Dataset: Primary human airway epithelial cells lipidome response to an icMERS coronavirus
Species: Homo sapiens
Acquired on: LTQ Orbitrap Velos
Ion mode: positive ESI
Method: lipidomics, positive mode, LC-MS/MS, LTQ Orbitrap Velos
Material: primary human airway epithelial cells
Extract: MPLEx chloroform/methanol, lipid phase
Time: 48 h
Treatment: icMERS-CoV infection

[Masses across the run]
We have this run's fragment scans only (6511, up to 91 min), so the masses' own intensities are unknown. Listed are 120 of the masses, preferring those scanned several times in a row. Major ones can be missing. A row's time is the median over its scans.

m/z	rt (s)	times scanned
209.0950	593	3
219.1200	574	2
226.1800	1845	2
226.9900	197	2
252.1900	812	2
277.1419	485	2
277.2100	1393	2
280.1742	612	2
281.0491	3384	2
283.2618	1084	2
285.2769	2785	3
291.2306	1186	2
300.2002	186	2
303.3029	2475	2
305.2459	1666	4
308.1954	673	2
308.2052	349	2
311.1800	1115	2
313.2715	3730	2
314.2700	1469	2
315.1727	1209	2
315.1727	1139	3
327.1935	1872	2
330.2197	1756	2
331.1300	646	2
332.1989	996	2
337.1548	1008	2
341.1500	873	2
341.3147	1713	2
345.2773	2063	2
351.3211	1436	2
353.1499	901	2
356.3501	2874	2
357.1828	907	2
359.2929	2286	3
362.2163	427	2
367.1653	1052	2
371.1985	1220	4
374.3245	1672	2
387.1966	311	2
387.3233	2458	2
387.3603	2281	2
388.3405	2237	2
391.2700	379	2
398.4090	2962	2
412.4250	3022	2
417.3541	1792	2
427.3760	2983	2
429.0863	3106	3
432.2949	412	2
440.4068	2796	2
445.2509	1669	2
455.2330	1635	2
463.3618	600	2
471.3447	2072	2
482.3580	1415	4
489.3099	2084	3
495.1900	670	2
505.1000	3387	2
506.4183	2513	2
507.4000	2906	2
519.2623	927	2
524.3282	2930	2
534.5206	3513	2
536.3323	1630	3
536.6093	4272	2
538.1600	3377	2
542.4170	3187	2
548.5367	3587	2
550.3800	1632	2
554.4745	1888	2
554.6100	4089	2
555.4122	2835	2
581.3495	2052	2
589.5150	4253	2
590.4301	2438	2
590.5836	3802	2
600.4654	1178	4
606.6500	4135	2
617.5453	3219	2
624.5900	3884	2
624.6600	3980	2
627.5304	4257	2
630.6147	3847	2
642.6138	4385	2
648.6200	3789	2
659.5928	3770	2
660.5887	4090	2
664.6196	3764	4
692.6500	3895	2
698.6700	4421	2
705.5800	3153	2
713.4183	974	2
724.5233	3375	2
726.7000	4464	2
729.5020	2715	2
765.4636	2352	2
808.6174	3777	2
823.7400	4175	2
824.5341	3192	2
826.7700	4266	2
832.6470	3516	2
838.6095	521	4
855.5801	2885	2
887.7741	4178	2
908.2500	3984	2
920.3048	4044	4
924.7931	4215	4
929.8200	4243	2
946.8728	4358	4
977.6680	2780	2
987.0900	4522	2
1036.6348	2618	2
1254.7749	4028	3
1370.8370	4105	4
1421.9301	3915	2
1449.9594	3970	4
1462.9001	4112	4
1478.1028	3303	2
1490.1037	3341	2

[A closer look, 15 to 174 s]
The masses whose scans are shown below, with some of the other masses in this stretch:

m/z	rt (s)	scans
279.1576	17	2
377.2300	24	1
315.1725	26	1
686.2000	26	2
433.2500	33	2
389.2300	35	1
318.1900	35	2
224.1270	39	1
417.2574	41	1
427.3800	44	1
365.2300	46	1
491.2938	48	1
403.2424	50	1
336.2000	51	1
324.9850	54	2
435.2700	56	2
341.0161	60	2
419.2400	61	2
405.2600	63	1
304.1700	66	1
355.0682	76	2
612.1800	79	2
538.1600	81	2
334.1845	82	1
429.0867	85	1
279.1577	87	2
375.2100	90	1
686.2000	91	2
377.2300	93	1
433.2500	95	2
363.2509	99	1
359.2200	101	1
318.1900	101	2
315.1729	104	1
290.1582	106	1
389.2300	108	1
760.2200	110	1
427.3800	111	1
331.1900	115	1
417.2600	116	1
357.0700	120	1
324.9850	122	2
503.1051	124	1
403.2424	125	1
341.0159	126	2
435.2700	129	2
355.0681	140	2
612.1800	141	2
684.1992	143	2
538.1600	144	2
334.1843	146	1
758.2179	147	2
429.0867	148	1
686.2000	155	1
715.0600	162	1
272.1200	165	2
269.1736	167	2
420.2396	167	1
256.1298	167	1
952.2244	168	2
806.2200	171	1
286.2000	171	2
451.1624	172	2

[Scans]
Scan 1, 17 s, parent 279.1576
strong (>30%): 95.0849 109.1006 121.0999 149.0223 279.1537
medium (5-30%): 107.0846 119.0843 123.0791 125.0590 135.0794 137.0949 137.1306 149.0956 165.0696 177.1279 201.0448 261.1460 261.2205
Likely formula C16H22O4 ([M+H]+, ion C16H23O4+).
Candidates for C16H22O4 [M+H]+, with the chance of each: Dibutyl phthalate, CCCCOC(=O)c1ccccc1C(=O)OCCCC 0.15; something else 0.85

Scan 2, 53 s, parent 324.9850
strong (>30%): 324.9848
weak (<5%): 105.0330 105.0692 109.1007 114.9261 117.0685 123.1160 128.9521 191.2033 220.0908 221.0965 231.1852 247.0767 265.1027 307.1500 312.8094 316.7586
By mass alone: 123.1160 C9H15+, 117.0685 C9H9+, 109.1007 C8H13+, 105.0692 C8H9+.

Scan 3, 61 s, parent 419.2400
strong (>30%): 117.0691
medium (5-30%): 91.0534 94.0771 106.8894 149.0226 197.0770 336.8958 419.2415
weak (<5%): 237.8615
Fragment formulas: 149.0226 C8H5O3+, 117.0691 C9H9+. Ion formula probably C24H35O6+.

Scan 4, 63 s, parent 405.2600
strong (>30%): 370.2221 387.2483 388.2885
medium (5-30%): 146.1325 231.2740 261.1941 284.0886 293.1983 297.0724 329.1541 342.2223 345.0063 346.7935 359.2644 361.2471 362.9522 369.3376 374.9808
Losses from the precursor: H2O to 387.2483, H2O + NH3 to 370.2221.

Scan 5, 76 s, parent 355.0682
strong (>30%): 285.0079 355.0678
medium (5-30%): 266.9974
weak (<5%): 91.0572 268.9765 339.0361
Likely siloxane background ion.

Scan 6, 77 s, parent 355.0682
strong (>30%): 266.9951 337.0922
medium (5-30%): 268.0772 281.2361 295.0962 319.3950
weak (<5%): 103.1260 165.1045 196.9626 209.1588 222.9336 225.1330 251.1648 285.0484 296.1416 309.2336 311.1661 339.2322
Likely siloxane background ion. This scan alone may not settle the call.

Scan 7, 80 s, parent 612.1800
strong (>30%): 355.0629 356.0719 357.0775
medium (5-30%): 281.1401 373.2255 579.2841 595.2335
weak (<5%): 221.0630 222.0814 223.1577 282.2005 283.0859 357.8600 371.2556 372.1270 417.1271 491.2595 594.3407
Likely siloxane background ion. This scan alone may not settle the call.

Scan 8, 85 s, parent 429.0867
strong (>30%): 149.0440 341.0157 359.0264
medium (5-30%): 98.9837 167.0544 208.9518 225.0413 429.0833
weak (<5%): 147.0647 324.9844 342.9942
Likely siloxane background ion.

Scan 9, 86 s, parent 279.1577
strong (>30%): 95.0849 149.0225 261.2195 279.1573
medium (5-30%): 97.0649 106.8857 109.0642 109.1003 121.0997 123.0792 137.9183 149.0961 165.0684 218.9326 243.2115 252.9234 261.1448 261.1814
Likely formula C16H22O4 ([M+H]+, ion C16H23O4+). Likely class: Benzene and substituted derivatives.

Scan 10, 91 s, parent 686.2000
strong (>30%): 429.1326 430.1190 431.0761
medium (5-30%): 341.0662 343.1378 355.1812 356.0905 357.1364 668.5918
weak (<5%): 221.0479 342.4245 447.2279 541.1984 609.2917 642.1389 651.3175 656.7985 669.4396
Likely siloxane background ion. This scan alone may not settle the call.

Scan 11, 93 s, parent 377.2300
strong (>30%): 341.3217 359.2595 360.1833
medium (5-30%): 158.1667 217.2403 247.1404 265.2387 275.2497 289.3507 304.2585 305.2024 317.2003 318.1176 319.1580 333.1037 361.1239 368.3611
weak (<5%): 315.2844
Ion formula probably C20H34NaO5+. This scan alone may not settle the call. Much of the strong signal is not assigned to this ion.

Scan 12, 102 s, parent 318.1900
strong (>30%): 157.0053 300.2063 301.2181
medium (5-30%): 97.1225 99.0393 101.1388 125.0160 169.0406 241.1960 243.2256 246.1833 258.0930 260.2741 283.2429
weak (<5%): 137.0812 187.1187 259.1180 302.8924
The ion is C15H28NO6+. This scan alone may not settle the call. Much of the strong signal is not assigned to this ion.

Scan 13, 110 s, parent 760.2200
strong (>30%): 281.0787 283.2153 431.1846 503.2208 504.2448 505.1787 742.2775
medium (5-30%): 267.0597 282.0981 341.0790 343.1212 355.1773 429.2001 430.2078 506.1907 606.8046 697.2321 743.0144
Likely siloxane background ion. This scan alone may not settle the call.

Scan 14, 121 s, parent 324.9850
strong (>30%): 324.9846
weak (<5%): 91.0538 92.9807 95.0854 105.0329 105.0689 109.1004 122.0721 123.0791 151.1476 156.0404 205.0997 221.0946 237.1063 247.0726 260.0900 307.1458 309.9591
By mass alone: 109.1004 C8H13+, 105.0689 C8H9+, 95.0854 C7H11+, 91.0538 C7H7+.

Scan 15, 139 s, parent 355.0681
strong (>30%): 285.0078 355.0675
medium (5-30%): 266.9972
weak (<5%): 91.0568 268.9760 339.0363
Likely siloxane background ion.

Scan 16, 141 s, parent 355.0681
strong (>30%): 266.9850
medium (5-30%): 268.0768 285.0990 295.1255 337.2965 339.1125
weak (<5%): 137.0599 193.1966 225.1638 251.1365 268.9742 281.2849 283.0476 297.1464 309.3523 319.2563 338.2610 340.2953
Likely siloxane background ion. This scan alone may not settle the call.

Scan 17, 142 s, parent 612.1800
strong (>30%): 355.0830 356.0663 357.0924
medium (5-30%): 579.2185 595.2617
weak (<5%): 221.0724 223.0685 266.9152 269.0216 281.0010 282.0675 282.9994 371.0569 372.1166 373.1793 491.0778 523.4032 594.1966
Likely siloxane background ion. This scan alone may not settle the call.

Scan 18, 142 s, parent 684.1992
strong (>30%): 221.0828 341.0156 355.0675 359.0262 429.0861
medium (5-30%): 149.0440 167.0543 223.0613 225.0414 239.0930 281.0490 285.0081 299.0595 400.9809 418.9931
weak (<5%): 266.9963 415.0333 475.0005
Likely siloxane background ion.

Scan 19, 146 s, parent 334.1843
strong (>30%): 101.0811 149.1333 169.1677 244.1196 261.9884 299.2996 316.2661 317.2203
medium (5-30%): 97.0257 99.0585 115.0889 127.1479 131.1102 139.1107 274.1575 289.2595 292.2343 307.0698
By mass alone: 127.1479 C9H19+, 101.0811 C3H9N4+.

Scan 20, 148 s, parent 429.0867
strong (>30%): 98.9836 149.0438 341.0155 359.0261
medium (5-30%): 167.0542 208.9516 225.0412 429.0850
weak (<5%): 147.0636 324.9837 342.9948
Likely siloxane background ion.

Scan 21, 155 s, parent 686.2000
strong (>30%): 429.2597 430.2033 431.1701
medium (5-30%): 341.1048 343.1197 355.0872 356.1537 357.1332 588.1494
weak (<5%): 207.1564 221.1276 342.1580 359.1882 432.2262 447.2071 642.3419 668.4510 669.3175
Likely siloxane background ion. This scan alone may not settle the call.

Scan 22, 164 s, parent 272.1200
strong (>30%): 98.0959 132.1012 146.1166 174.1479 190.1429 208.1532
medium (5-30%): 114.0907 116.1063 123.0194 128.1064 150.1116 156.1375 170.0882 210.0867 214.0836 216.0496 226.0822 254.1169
By mass alone: 150.1116 C6H16NO3+.

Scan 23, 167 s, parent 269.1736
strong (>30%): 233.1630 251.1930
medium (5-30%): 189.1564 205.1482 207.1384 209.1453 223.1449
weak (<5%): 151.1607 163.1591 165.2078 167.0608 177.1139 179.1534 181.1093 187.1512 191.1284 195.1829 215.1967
The ion is C15H25O4+. This scan alone may not settle the call. Much of the strong signal is not assigned to this ion.

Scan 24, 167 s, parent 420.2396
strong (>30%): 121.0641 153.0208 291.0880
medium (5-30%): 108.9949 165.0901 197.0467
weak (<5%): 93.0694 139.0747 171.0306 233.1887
Fragment formulas: 291.0880 C12H19O6S+, 153.0208 C4H9O4S+. [M+NH4]+ of C20H34O6S; a weak lead is entsufon, CC(C)(C)CC(C)(C)c1ccc(OCCOCCOCCS(=O)(=O)O)cc1 or something close to it. Likely class: Benzene and substituted derivatives.
Candidates for C20H34O6S [M+NH4]+, with the chance of each: entsufon, CC(C)(C)CC(C)(C)c1ccc(OCCOCCOCCS(=O)(=O)O)cc1 0.49; something else 0.51

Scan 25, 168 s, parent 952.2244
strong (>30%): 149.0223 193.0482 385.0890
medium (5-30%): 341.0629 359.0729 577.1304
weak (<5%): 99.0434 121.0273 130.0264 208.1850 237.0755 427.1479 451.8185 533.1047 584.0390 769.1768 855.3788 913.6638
Assigned ions: 577.1304 C30H25O12+, 385.0890 C20H17O8+, 359.0729 C18H15O8+, 341.0629 C18H13O7+, 193.0482 C10H9O4+, 149.0223 C8H5O3+. Likely formula C48H38O20 ([M+NH4]+, ion C48H42NO20+).
Candidates for C48H38O20 [M+NH4]+, with the chance of each: O=C(O)c1ccc(C(=O)OCCOC(=O)c2ccc(C(=O)OCCOC(=O)c3ccc(C(=O)OCCOC(=O)c4ccc(C(=O)OCCOC(=O)c5ccc(C(=O)O)cc5)cc4)cc3)cc2)cc1 (in silico) 0.14; O=C(O)c1ccccc1C(=O)OCCOC(=O)c1ccccc1C(=O)OCCOC(=O)c1ccccc1C(=O)OCCOC(=O)c1ccccc1C(=O)OCCOC(=O)c1ccccc1C(=O)O (in silico) 0.05; something else 0.81

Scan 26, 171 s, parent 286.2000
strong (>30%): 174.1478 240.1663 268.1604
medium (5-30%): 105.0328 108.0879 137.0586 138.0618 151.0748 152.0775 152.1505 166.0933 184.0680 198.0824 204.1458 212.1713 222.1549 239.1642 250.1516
Not annotated.

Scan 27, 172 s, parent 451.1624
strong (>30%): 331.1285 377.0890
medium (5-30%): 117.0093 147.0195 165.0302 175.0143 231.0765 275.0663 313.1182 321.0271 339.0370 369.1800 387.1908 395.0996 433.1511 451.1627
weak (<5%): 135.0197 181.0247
Ranked ion formulas (unconfirmed): C19H33O8P2+ 0.64. Top candidate: [M+H]+ of C19H32O8P2. Losses from the precursor: H2O to 433.1511, C4H8 to 395.0996.

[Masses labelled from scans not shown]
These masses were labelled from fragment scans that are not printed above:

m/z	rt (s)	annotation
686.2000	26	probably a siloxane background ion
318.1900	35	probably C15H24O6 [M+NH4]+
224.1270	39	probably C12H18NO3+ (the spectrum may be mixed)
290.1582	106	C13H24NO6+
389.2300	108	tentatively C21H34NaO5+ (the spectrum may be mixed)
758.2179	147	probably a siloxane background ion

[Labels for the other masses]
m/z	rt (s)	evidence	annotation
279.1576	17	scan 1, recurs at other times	probably C16H22O4 [M+H]+ (perhaps background, or a peak's tail)
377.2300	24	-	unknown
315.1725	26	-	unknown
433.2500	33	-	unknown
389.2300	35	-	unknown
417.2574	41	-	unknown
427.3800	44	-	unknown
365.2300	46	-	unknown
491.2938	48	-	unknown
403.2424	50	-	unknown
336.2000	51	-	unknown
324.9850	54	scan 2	unknown
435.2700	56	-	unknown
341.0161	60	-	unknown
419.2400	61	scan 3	tentatively C24H35O6+
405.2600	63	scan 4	unknown
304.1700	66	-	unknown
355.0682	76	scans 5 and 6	probably a siloxane background ion
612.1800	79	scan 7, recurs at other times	probably a siloxane background ion (perhaps background, or a peak's tail)
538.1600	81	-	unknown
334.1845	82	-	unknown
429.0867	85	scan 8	probably a siloxane background ion
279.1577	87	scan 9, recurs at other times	probably C16H22O4 [M+H]+ (perhaps background, or a peak's tail)
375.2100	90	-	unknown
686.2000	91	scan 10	probably a siloxane background ion
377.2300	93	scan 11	tentatively C20H34NaO5+ (the spectrum may be mixed)
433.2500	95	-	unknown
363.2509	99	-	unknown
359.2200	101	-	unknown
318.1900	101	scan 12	probably C15H28NO6+ (the spectrum may be mixed)
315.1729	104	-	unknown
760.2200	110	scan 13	probably a siloxane background ion
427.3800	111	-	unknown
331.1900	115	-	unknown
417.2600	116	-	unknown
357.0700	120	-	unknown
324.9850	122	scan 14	unknown
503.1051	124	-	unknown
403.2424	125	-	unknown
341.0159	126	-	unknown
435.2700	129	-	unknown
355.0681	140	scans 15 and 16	probably a siloxane background ion
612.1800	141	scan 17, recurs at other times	probably a siloxane background ion (perhaps background, or a peak's tail)
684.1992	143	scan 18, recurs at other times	probably a siloxane background ion (perhaps background, or a peak's tail)
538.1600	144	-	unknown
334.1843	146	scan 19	unknown
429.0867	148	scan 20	probably a siloxane background ion
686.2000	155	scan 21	probably a siloxane background ion
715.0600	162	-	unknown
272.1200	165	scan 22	unknown
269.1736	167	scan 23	probably C15H25O4+ (the spectrum may be mixed)
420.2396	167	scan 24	tentatively entsufon or an isomer, C20H34O6S [M+NH4]+, usually a lab contaminant
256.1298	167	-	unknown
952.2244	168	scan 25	probably C48H38O20 [M+NH4]+
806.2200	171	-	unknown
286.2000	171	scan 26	unknown
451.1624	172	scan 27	unknown